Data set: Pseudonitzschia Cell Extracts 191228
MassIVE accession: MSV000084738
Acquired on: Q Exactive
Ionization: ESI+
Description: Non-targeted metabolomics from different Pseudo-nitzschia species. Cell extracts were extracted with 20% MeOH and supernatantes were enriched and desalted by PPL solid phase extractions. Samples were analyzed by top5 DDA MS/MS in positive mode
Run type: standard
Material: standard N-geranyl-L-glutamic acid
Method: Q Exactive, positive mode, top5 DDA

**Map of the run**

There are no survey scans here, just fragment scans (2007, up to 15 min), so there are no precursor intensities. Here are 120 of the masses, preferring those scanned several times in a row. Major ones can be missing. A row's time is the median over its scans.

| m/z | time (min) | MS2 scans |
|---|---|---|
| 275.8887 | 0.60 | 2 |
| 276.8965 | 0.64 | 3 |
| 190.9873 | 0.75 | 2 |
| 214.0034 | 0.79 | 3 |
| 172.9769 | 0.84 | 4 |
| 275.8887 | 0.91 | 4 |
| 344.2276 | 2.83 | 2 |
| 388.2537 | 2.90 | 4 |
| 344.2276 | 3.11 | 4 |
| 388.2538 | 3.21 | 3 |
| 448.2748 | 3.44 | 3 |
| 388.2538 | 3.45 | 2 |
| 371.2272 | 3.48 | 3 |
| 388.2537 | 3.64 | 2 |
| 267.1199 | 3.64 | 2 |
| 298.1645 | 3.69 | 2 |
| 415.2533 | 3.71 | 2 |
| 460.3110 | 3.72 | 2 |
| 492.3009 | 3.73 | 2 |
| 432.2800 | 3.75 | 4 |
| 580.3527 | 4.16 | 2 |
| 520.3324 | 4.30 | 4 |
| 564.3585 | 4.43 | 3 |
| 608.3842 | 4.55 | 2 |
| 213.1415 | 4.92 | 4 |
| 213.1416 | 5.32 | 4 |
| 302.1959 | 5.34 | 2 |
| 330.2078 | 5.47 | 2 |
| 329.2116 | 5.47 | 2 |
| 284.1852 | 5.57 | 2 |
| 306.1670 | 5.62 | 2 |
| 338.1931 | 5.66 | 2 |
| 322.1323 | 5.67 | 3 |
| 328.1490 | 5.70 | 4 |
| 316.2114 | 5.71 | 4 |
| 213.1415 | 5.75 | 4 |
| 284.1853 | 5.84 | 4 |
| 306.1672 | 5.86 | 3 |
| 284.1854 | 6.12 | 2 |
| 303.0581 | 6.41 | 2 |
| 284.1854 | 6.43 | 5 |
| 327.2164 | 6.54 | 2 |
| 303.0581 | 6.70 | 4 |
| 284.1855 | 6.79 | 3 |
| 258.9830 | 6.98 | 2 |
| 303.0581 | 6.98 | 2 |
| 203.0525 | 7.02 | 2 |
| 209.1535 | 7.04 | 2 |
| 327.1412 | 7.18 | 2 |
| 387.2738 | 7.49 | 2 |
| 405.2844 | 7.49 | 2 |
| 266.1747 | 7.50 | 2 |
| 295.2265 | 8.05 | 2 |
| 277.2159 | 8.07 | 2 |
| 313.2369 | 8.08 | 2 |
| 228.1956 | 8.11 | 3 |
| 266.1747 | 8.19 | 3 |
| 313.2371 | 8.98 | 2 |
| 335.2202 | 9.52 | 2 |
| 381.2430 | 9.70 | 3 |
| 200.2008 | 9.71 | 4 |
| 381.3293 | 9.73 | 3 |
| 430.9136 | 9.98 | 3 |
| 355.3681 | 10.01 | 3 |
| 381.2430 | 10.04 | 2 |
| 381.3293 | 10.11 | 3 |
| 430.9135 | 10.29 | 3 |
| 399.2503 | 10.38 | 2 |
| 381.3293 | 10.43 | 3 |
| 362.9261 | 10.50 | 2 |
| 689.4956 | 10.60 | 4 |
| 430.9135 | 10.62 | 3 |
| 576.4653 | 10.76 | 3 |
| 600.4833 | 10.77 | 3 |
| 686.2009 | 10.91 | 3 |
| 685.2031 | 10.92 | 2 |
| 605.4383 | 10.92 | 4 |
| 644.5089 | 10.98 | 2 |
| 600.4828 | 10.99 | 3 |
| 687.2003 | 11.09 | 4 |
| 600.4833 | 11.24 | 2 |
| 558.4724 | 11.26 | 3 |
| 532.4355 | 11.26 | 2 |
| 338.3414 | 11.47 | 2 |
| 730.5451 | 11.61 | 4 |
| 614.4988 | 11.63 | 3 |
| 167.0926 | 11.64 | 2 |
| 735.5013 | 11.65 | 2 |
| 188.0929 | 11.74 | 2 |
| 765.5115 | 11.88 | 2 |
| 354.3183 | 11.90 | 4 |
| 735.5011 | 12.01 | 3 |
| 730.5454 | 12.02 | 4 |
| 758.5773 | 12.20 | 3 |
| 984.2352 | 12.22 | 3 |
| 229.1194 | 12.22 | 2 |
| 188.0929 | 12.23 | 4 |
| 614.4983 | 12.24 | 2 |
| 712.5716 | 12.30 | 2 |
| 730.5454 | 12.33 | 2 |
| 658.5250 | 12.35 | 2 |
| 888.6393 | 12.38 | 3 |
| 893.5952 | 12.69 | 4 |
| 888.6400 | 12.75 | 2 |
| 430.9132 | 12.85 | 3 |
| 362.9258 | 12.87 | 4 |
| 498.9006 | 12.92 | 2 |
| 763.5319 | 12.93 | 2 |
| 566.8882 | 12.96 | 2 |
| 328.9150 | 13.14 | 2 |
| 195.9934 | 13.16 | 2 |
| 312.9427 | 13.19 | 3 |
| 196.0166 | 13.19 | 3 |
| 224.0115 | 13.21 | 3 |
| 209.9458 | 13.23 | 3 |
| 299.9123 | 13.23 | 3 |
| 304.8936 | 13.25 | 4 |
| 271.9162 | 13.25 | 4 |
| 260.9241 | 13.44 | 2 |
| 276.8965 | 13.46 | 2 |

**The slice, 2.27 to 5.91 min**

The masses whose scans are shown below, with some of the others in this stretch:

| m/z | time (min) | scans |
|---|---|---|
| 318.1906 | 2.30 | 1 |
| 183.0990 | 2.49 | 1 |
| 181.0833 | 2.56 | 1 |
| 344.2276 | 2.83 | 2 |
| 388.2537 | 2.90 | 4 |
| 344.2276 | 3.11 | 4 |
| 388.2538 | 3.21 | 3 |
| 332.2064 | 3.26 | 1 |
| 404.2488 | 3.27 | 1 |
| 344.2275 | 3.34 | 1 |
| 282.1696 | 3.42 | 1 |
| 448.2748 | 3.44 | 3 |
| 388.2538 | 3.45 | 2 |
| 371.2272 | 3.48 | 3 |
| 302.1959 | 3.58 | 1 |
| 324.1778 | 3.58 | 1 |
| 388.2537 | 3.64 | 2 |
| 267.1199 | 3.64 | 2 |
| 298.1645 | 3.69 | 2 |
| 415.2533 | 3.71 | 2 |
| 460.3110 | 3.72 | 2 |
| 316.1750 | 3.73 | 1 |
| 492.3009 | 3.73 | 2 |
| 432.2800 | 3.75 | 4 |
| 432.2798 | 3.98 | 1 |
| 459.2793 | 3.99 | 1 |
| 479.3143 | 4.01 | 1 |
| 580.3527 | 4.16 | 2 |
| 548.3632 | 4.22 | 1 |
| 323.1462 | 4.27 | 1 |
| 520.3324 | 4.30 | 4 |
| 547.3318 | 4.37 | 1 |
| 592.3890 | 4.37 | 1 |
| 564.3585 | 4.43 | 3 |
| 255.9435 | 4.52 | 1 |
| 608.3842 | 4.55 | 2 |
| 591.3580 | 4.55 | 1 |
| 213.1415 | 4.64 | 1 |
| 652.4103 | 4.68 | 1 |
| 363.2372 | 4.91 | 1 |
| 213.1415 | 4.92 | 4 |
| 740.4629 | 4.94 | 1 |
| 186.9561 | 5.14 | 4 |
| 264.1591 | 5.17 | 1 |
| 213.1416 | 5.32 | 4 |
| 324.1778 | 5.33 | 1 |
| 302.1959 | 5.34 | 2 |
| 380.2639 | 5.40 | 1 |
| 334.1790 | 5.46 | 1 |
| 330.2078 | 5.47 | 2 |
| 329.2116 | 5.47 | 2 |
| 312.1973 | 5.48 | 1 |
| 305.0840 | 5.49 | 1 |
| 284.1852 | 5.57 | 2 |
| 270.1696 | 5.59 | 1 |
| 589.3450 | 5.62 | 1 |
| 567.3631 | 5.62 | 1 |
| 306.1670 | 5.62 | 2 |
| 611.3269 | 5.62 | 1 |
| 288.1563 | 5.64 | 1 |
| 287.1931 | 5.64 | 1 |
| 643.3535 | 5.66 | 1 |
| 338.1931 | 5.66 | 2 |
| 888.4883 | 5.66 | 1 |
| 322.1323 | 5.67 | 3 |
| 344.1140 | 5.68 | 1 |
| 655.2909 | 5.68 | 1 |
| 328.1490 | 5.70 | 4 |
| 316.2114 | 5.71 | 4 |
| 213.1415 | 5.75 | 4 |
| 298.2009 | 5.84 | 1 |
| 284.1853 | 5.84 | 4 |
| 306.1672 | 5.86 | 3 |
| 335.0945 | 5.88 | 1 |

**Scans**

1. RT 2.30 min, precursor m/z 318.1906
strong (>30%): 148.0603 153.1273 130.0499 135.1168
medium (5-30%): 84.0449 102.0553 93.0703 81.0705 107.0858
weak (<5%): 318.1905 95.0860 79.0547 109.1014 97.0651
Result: Likely formula C15H27NO6 ([M+H]+, ion C15H28NO6+). Estimated probability 0.98. Likely class: Carboxylic acids and derivatives.
Peaks:
81.0705 = C6H9+
84.0449 = C4H6NO+
93.0703 = C7H9+
102.0553 = C4H8NO2+
107.0858 = C8H11+
130.0499 = C5H8NO3+ (loss of C10H20O3)
135.1168 = C10H15+ (loss of C5H13NO6)
148.0603 = C5H10NO4+ (loss of C10H18O2)
153.1273 = C10H17O+ (loss of C5H11NO5)
318.1905 = C15H28NO6+ (precursor)
Ranked candidates for C15H27NO6 [M+H]+:
0.04 O=C(O)CCC(NC(=O)CCCCCCCCCO)C(=O)O (in silico)
0.04 3-hydroxydecanoyl glutamic acid, CCCCCCCC(O)CC(=O)NC(CCC(=O)O)C(=O)O (in silico)
0.03 CCCCCC(O)CC(=O)C(C)NC(=O)CCC(O)C(=O)O
0.89 something else

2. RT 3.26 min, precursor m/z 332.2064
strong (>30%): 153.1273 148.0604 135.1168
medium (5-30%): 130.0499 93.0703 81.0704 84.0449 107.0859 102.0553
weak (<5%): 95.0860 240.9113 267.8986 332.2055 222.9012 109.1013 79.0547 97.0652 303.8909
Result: Likely formula C16H29NO6 ([M+H]+, ion C16H30NO6+). Estimated probability 0.92. Likely class: Carboxylic acids and derivatives.
Peaks:
81.0704 = C6H9+
84.0449 = C4H6NO+
93.0703 = C7H9+
95.0860 = C7H11+
102.0553 = C4H8NO2+
107.0859 = C8H11+
130.0499 = C5H8NO3+
135.1168 = C10H15+ (loss of C6H15NO6)
148.0604 = C5H10NO4+ (loss of C11H20O2)
153.1273 = C10H17O+ (loss of C6H13NO5)
332.2055 = C16H30NO6+ (precursor)

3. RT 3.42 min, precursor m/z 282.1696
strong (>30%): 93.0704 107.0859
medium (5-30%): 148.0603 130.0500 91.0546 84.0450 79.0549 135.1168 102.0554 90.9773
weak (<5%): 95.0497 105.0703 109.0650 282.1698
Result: The ion is C15H24NO4+. Estimated probability 1.00.
Peaks:
79.0549 = C6H7+
84.0450 = C4H6NO+ (loss of C11H18O3)
91.0546 = C7H7+ (loss of C8H17NO4)
93.0704 = C7H9+ (loss of C8H15NO4)
102.0554 = C4H8NO2+ (loss of C11H16O2)
107.0859 = C8H11+ (loss of C7H13NO4)
130.0500 = C5H8NO3+ (loss of C10H16O)
135.1168 = C10H15+ (loss of C5H9NO4)
148.0603 = C5H10NO4+ (loss of C10H14)
282.1698 = C15H24NO4+ (precursor)

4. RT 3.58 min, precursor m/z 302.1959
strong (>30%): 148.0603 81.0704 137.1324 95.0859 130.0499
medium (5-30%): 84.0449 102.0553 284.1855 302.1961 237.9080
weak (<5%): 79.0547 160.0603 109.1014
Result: Likely formula C15H27NO5 ([M+H]+, ion C15H28NO5+). Estimated probability 0.99. Likely class: Carboxylic acids and derivatives.
Peaks:
81.0704 = C6H9+
84.0449 = C4H6NO+
95.0859 = C7H11+
102.0553 = C4H8NO2+
130.0499 = C5H8NO3+ (loss of C10H20O2)
137.1324 = C10H17+ (loss of C5H11NO5)
148.0603 = C5H10NO4+ (loss of C10H18O)
284.1855 = C15H26NO4+ (loss of H2O)
302.1961 = C15H28NO5+ (precursor)
Ranked candidates for C15H27NO5 [M+H]+:
0.16 CC(=CCNC(CCC(=O)O)C(=O)O)CCCC(C)(C)O (in silico)
0.84 something else

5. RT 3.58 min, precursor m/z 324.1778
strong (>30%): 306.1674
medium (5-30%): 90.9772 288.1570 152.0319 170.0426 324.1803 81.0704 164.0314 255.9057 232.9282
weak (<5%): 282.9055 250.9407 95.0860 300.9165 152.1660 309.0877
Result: Appears at about the same time as scan 4, and the two masses fit one molecule, C15H27NO5, as [M+H]+ there and [M+Na]+ here. So this ion is probably C15H27NNaO5+.
Peaks:
81.0704 = C6H9+
152.0319 = C5H7NNaO3+ (loss of C10H20O2)
164.0314 = C6H7NNaO3+ (loss of C9H20O2)
170.0426 = C5H9NNaO4+ (loss of C10H18O)
306.1674 = C15H25NNaO4+ (loss of H2O)
324.1803 = C15H27NNaO5+ (precursor)

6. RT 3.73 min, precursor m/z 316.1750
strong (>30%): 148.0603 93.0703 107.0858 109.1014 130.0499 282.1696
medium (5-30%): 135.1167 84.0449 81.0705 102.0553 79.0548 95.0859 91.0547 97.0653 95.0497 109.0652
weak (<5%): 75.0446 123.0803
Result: Likely formula C15H25NO6 ([M+H]+, ion C15H26NO6+). Estimated probability 0.77.
Peaks:
75.0446 = C3H7O2+
79.0548 = C6H7+
81.0705 = C6H9+
84.0449 = C4H6NO+
91.0547 = C7H7+
93.0703 = C7H9+
95.0497 = C6H7O+
95.0859 = C7H11+
97.0653 = C6H9O+
102.0553 = C4H8NO2+
107.0858 = C8H11+
109.0652 = C7H9O+
109.1014 = C8H13+
123.0803 = C8H11O+ (loss of C7H15NO5)
130.0499 = C5H8NO3+ (loss of C10H18O3)
135.1167 = C10H15+ (loss of C5H11NO6)
148.0603 = C5H10NO4+ (loss of C10H16O2)

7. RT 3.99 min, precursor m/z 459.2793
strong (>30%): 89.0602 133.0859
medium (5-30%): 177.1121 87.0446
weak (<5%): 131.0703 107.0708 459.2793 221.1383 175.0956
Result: The ion is C20H43O11+. Estimated probability 0.99. Likely class: Organooxygen compounds.
Peaks:
87.0446 = C4H7O2+
89.0602 = C4H9O2+
133.0859 = C6H13O3+
177.1121 = C8H17O4+
459.2793 = C20H43O11+ (precursor)

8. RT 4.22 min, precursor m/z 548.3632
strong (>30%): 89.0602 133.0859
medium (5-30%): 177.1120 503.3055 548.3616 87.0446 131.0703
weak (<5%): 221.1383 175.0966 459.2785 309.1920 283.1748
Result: Likely formula C24H50O12 ([M+NH4]+, ion C24H54NO12+). Estimated probability 0.94. Likely class: Organooxygen compounds.
Peaks:
87.0446 = C4H7O2+
89.0602 = C4H9O2+
131.0703 = C6H11O3+
133.0859 = C6H13O3+
175.0966 = C8H15O4+
177.1120 = C8H17O4+
221.1383 = C10H21O5+
548.3616 = C24H54NO12+ (precursor)
Ranked candidates for C24H50O12 [M+NH4]+:
0.13 CCOCCOCCOCCOCCOCCOCCOCCOCCOCCOCCOCCO (in silico)
0.87 something else

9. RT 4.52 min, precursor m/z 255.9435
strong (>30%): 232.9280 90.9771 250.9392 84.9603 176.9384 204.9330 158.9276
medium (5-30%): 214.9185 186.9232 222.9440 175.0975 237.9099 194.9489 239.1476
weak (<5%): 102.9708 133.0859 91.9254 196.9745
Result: Reads as inorganic or metal-containing ion. Estimated probability 0.80.

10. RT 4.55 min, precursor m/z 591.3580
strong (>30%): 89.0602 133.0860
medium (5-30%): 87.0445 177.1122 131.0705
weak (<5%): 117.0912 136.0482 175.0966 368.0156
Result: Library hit: HO-PEG13-OH; C26H54O14; [M+H]+; OCCOCCOCCOCCOCCOCCOCCOCCOCCOCCOCCOCCOCCO.
Peaks:
87.0445 = C4H7O2+
89.0602 = C4H9O2+
117.0912 = C6H13O2+
131.0705 = C6H11O3+
133.0860 = C6H13O3+
175.0966 = C8H15O4+
177.1122 = C8H17O4+

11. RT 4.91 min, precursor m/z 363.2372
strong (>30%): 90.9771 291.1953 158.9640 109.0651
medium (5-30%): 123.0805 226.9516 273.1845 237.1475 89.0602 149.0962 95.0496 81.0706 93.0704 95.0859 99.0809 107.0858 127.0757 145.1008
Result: Ion formula probably C18H35O7+. The call may need more than this one scan. Some main peaks are unassigned, so the spectrum may be mixed.

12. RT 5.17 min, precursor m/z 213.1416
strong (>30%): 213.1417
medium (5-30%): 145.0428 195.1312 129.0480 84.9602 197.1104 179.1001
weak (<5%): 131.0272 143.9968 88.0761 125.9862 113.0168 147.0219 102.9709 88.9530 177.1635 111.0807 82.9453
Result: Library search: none. No formula scored well. Neutral losses: H2O to 195.1312.

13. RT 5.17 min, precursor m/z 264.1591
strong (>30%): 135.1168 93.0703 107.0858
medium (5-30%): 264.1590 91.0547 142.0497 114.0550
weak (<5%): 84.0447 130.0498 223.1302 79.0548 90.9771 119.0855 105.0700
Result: The ion is C15H22NO3+. Estimated probability 1.00.
Peaks:
84.0447 = C4H6NO+ (loss of C11H16O2)
91.0547 = C7H7+ (loss of C8H15NO3)
93.0703 = C7H9+ (loss of C8H13NO3)
107.0858 = C8H11+ (loss of C7H11NO3)
114.0550 = C5H8NO2+ (loss of C10H14O)
135.1168 = C10H15+ (loss of C5H7NO3)
142.0497 = C6H8NO3+ (loss of C9H14)
264.1590 = C15H22NO3+ (precursor)

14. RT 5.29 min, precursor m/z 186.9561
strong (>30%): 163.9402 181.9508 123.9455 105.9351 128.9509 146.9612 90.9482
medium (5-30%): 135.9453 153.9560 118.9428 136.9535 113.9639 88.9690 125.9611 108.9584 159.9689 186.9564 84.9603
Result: Reads as inorganic or metal-containing ion. Estimated probability 0.80.

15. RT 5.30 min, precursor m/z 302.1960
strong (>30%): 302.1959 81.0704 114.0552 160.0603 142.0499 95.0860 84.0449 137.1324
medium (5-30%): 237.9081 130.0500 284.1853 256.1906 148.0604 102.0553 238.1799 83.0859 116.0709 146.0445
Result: Likely formula C15H27NO5 ([M+H]+, ion C15H28NO5+). Estimated probability 0.98.
Peaks:
81.0704 = C6H9+
83.0859 = C6H11+
84.0449 = C4H6NO+
95.0860 = C7H11+
102.0553 = C4H8NO2+
114.0552 = C5H8NO2+ (loss of C10H20O3)
116.0709 = C5H10NO2+ (loss of C10H18O3)
130.0500 = C5H8NO3+ (loss of C10H20O2)
137.1324 = C10H17+ (loss of C5H11NO5)
142.0499 = C6H8NO3+ (loss of C9H20O2)
146.0445 = C5H8NO4+ (loss of C10H20O)
148.0604 = C5H10NO4+ (loss of C10H18O)
160.0603 = C6H10NO4+ (loss of C9H18O)
238.1799 = C14H24NO2+ (loss of CH2O2 + H2O)
256.1906 = C14H26NO3+ (loss of CH2O2)
284.1853 = C15H26NO4+ (loss of H2O)
302.1959 = C15H28NO5+ (precursor)
Ranked candidates for C15H27NO5 [M+H]+:
0.11 CC(C)=CCCC(C)(O)CCNC(CCC(=O)O)C(=O)O (in silico)
0.89 something else

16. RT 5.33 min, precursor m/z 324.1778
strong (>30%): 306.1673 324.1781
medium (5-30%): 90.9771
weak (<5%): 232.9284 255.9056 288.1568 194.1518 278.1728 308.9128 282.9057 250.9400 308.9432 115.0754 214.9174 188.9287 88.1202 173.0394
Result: Elutes with scan 15, and the two masses fit one molecule, C15H27NO5, as [M+H]+ there and [M+Na]+ here. The ion is then C15H27NNaO5+.
Peaks:
306.1673 = C15H25NNaO4+ (loss of H2O)
324.1781 = C15H27NNaO5+ (precursor)

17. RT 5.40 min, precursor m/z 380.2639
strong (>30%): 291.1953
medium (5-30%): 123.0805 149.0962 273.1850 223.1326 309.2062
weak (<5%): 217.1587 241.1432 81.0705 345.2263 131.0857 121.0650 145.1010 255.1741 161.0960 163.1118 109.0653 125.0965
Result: Likely formula C18H34O7 ([M+NH4]+, ion C18H38NO7+). Estimated probability 0.88.
Peaks:
123.0805 = C8H11O+
149.0962 = C10H13O+
217.1587 = C15H21O+
291.1953 = C18H27O3+
309.2062 = C18H29O4+

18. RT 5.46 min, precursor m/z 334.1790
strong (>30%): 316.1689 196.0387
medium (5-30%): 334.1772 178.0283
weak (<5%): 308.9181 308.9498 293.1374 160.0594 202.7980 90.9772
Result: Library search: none. Candidate ion formulas, none certain: C14H28N3O4S+ 0.84. If right, neutral C14H27N3O4S, [M+H]+. If C14H28N3O4S+: assigned product ions: 316.1689 C14H26N3O3S+, 196.0387 C4H10N3O4S+. Neutral losses: H2O to 316.1689.

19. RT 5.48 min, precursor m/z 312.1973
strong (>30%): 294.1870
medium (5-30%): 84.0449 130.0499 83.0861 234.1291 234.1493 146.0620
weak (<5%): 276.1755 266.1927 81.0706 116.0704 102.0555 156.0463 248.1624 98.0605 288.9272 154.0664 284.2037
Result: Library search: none. No formula scored well. Neutral losses: H2O to 294.1870.

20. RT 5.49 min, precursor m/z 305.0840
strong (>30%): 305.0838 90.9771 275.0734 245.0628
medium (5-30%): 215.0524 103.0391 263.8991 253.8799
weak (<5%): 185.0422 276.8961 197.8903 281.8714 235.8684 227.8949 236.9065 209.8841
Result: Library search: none. No formula scored well. Neutral losses: CH2O to 275.0734, C2H4O2 to 245.0628.

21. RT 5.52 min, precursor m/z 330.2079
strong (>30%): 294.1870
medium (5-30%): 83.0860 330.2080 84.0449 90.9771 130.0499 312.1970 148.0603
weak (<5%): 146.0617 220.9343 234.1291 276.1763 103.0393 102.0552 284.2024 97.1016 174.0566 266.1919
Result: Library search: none. No formula scored well. Neutral losses: 2 H2O to 294.1870.

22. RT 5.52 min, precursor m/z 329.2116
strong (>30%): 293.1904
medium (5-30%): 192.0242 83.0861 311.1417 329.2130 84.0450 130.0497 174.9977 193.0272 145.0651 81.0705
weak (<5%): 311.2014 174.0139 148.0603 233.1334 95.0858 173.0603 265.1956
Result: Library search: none. Candidate ion formulas, none certain: C21H29O3+ 0.80. If C21H29O3+: assigned ions: 311.2014 C21H27O2+, 293.1904 C21H25O+, 145.0651 C10H9O+, 83.0861 C6H11+, 81.0705 C6H9+. Neutral losses: 2 H2O to 293.1904.

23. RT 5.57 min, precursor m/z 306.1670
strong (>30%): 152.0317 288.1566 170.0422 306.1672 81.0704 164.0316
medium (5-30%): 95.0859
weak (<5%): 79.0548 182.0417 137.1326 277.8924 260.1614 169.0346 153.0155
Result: Likely N-geranyl-L-glutamic acid, CC(C)=CCCC(C)=CCNC(CCC(=O)O)C(=O)O (C15H25NO4, [M+Na]+). Estimated probability 0.78. Likely class: Carboxylic acids and derivatives.
Peaks:
81.0704 = C6H9+
95.0859 = C7H11+
152.0317 = C5H7NNaO3+ (loss of C10H18O)
164.0316 = C6H7NNaO3+ (loss of C9H18O)
170.0422 = C5H9NNaO4+ (loss of C10H16)
288.1566 = C15H23NNaO3+ (loss of H2O)
306.1672 = C15H25NNaO4+ (precursor)
Ranked candidates for C15H25NO4 [M+Na]+:
0.78 N-geranyl-L-glutamic acid, CC(C)=CCCC(C)=CCNC(CCC(=O)O)C(=O)O
0.16 CCCCCC=CC=CCNC(CCC(=O)O)C(=O)O
0.06 something else

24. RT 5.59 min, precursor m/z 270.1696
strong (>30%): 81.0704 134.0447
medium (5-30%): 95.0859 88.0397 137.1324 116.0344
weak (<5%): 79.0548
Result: Likely formula C14H23NO4 ([M+H]+, ion C14H24NO4+). Estimated probability 0.88.
Peaks:
79.0548 = C6H7+ (loss of C8H17NO4)
81.0704 = C6H9+ (loss of C8H15NO4)
88.0397 = C3H6NO2+ (loss of C11H18O2)
95.0859 = C7H11+ (loss of C7H13NO4)
116.0344 = C4H6NO3+ (loss of C10H18O)
134.0447 = C4H8NO4+ (loss of C10H16)
137.1324 = C10H17+ (loss of C4H7NO4)
Ranked candidates for C14H23NO4 [M+H]+:
0.12 CC(C)=CCCC(C)=CCNC(CC(=O)O)C(=O)O
0.88 something else

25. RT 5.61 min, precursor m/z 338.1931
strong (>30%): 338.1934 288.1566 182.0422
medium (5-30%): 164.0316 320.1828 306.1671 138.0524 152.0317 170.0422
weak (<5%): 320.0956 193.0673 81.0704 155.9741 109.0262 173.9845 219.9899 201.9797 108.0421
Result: Likely formula C16H29NO5 ([M+Na]+, ion C16H29NNaO5+). Another ion of the same compound would help confirm this. Estimated probability 0.89.
Peaks:
81.0704 = C6H9+
138.0524 = C5H9NNaO2+
152.0317 = C5H7NNaO3+ (loss of C11H22O2)
164.0316 = C6H7NNaO3+ (loss of C10H22O2)
170.0422 = C5H9NNaO4+ (loss of C11H20O)
182.0422 = C6H9NNaO4+ (loss of C10H20O)
338.1934 = C16H29NNaO5+ (precursor)

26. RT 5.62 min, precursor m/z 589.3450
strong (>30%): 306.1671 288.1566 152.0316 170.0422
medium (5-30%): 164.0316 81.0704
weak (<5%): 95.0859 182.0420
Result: Comes out with scan 23, and together they fit one molecule, C15H25NO4, as [M+Na]+ there and [2M+Na]+ here. The ion is then C30H50N2NaO8+.
Peaks:
81.0704 = C6H9+
152.0316 = C5H7NNaO3+
164.0316 = C6H7NNaO3+
170.0422 = C5H9NNaO4+
288.1566 = C15H23NNaO3+

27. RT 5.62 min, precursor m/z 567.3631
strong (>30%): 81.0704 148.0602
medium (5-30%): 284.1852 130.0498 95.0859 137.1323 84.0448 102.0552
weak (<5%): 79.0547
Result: Appears at about the same time as scan 23, and the two masses fit one molecule, C15H25NO4, as [M+Na]+ there and [2M+H]+ here. So this ion is probably C30H51N2O8+.
Peaks:
79.0547 = C6H7+
81.0704 = C6H9+
84.0448 = C4H6NO+
95.0859 = C7H11+
102.0552 = C4H8NO2+
130.0498 = C5H8NO3+
137.1323 = C10H17+
148.0602 = C5H10NO4+

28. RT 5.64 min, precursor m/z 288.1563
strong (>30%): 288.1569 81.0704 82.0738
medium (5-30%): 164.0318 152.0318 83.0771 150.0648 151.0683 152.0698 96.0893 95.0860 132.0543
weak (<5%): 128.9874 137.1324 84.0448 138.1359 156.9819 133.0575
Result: Ion formula probably C15H23NNaO3+. Another ion of the same compound would help confirm this. Estimated probability 0.84.
Peaks:
81.0704 = C6H9+
84.0448 = C4H6NO+
95.0860 = C7H11+ (loss of C8H12NNaO3)
137.1324 = C10H17+ (loss of C5H6NNaO3)
152.0318 = C5H7NNaO3+ (loss of C10H16)
164.0318 = C6H7NNaO3+ (loss of C9H16)
288.1569 = C15H23NNaO3+ (precursor)

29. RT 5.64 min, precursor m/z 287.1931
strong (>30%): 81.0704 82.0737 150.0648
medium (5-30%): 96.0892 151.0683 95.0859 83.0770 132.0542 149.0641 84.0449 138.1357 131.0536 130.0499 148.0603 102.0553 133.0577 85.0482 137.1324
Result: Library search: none. No formula scored well.

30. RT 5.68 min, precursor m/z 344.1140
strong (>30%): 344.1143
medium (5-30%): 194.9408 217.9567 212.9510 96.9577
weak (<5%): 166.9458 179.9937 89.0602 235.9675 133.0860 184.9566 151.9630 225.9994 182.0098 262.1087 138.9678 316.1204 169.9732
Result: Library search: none. No formula scored well.

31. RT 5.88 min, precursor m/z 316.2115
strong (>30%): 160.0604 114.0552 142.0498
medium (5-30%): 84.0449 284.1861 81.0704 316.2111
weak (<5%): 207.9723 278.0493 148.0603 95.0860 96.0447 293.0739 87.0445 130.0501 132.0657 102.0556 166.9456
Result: This mass peaks at the same time as that of scan 25, and the two masses fit one molecule, C16H29NO5, as [M+Na]+ there and [M+H]+ here. So this ion is probably C16H30NO5+.
Peaks:
81.0704 = C6H9+
84.0449 = C4H6NO+
114.0552 = C5H8NO2+
142.0498 = C6H8NO3+ (loss of C10H22O2)
160.0604 = C6H10NO4+ (loss of C10H20O)
284.1861 = C15H26NO4+ (loss of CH4O)
316.2111 = C16H30NO5+ (precursor)

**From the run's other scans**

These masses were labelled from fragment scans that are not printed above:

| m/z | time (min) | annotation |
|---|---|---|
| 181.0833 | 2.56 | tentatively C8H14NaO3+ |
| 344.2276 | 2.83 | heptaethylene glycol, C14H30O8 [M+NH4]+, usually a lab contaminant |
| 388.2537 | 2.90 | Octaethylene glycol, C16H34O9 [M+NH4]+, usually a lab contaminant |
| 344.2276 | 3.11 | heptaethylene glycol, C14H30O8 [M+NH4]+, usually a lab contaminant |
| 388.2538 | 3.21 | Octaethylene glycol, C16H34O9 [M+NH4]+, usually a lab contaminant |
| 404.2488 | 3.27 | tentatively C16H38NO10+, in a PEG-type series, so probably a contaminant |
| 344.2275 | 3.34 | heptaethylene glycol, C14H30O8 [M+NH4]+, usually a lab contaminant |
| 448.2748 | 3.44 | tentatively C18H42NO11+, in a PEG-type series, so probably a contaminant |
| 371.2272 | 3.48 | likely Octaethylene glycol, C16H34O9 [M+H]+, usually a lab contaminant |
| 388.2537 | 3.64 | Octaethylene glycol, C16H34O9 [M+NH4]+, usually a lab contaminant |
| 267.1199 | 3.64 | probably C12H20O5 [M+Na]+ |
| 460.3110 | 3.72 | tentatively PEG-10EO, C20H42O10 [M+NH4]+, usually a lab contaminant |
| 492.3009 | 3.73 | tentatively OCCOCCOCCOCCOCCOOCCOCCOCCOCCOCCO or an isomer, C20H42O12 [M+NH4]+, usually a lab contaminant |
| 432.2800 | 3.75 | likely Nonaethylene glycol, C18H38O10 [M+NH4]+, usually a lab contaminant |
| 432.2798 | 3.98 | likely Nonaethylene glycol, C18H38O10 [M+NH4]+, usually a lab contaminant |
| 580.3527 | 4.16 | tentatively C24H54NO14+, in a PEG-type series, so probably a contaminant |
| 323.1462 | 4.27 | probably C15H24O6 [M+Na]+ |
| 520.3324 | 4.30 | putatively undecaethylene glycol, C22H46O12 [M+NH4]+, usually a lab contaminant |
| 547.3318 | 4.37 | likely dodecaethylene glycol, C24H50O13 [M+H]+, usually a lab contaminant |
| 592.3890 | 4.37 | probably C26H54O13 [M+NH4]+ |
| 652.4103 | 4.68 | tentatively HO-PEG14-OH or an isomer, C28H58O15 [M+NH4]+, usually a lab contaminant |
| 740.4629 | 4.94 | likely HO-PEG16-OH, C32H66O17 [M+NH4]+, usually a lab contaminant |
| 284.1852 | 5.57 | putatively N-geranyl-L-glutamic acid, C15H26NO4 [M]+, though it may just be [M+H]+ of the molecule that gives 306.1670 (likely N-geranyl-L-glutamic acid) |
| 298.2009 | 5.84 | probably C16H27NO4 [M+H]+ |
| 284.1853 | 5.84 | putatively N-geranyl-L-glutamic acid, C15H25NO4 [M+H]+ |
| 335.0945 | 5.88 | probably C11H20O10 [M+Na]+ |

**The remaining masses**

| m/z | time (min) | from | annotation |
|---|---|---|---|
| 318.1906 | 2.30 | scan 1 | probably C15H27NO6 [M+H]+ |
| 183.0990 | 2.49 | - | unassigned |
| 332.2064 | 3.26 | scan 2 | probably C16H29NO6 [M+H]+ |
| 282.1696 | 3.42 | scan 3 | C15H24NO4+ |
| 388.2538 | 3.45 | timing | probably [M+NH4]+ of the molecule that gives 371.2272 (likely Octaethylene glycol), usually a lab contaminant |
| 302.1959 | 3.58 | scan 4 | probably C15H27NO5 [M+H]+ |
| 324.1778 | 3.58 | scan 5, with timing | probably [M+Na]+ of the molecule that gives 302.1959 (C15H27NO5) |
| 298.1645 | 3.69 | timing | probably [M+H-H2O]+ of the molecule that gives 316.1750 (C15H25NO6) |
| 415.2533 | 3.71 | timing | probably [M+H]+ of the molecule that gives 432.2800 (likely Nonaethylene glycol), usually a lab contaminant |
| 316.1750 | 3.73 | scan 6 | probably C15H25NO6 [M+H]+ |
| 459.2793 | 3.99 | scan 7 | C20H43O11+, in a PEG-type series, so probably a contaminant |
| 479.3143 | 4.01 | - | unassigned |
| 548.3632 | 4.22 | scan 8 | probably C24H50O12 [M+NH4]+ |
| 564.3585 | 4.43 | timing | probably [M+NH4]+ of the molecule that gives 547.3318 (likely dodecaethylene glycol), usually a lab contaminant |
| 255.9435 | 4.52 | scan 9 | probably an inorganic or metal-containing ion |
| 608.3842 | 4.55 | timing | probably [M+NH4]+ of the molecule that gives 591.3580 (putatively HO-PEG13-OH), usually a lab contaminant |
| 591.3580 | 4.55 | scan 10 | putatively HO-PEG13-OH, C26H54O14 [M+H]+, usually a lab contaminant |
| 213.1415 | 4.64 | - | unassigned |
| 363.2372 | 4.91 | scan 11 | tentatively C18H35O7+ (the spectrum may be mixed) |
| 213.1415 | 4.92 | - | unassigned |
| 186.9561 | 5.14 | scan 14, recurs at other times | probably an inorganic or metal-containing ion (perhaps background, or a peak's tail) |
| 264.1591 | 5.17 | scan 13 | C15H22NO3+ |
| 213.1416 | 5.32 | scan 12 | unassigned |
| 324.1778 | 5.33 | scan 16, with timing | probably [M+Na]+ of the molecule that gives 302.1959 (C15H27NO5) |
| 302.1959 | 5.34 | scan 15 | probably C15H27NO5 [M+H]+ |
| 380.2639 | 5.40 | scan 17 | probably C18H34O7 [M+NH4]+ |
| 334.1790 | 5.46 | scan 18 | unassigned |
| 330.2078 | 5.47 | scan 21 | unassigned |
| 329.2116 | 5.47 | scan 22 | unassigned |
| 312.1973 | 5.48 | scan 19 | unassigned |
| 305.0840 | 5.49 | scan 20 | unassigned |
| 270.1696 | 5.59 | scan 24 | probably C14H23NO4 [M+H]+ |
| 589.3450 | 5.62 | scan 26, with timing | probably [2M+Na]+ of the molecule that gives 306.1670 (likely N-geranyl-L-glutamic acid) |
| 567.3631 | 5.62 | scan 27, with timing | probably [2M+H]+ of the molecule that gives 306.1670 (likely N-geranyl-L-glutamic acid) |
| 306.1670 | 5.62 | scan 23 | likely N-geranyl-L-glutamic acid, C15H25NO4 [M+Na]+ |
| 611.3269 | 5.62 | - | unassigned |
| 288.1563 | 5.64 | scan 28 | tentatively C15H23NNaO3+ |
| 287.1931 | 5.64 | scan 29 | unassigned |
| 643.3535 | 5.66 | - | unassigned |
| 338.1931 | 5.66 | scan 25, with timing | probably [M+Na]+ of the molecule that gives 316.2114 (C16H29NO5) |
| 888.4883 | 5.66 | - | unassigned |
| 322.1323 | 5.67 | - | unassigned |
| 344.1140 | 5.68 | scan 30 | unassigned |
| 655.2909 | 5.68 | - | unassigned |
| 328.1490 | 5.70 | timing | probably [M+2Na-H]+ of the molecule that gives 306.1670 (likely N-geranyl-L-glutamic acid) |
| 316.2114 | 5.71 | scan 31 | probably C16H29NO5 [M+H]+ |
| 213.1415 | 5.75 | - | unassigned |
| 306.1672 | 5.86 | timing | probably [M+Na]+ of the molecule that gives 284.1853 (putatively N-geranyl-L-glutamic acid) |

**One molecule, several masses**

- At 3.48 min, 2 masses probably come from one molecule, likely Octaethylene glycol (C16H34O9), usually a lab contaminant: 371.2272 [M+H]+ and 388.2538 [M+NH4]+.
- At 3.58 min, 2 masses probably come from one molecule, C15H27NO5: 302.1959 [M+H]+ and 324.1778 [M+Na]+.
- At 3.73 min, 2 masses probably come from one molecule, C15H25NO6: 316.1750 [M+H]+ and 298.1645 [M+H-H2O]+.
- At 3.75 min, 2 masses probably come from one molecule, likely Nonaethylene glycol (C18H38O10), usually a lab contaminant: 432.2800 [M+NH4]+ and 415.2533 [M+H]+.
- At 4.37 min, 2 masses probably come from one molecule, likely dodecaethylene glycol (C24H50O13), usually a lab contaminant: 547.3318 [M+H]+ and 564.3585 [M+NH4]+.
- At 4.55 min, 2 masses probably come from one molecule, putatively HO-PEG13-OH (C26H54O14), usually a lab contaminant: 591.3580 [M+H]+ and 608.3842 [M+NH4]+.
- At 5.34 min, 2 masses probably come from one molecule, C15H27NO5: 302.1959 [M+H]+ and 324.1778 [M+Na]+.
- At 5.62 min, 4 masses probably come from one molecule, likely N-geranyl-L-glutamic acid (C15H25NO4): 306.1670 [M+Na]+, 328.1490 [M+2Na-H]+, 567.3631 [2M+H]+ and 589.3450 [2M+Na]+.
- At 5.71 min, 2 masses probably come from one molecule, C16H29NO5: 316.2114 [M+H]+ and 338.1931 [M+Na]+.
- At 5.84 min, 2 masses probably come from one molecule, putatively N-geranyl-L-glutamic acid (C15H25NO4): 284.1853 [M+H]+ and 306.1672 [M+Na]+.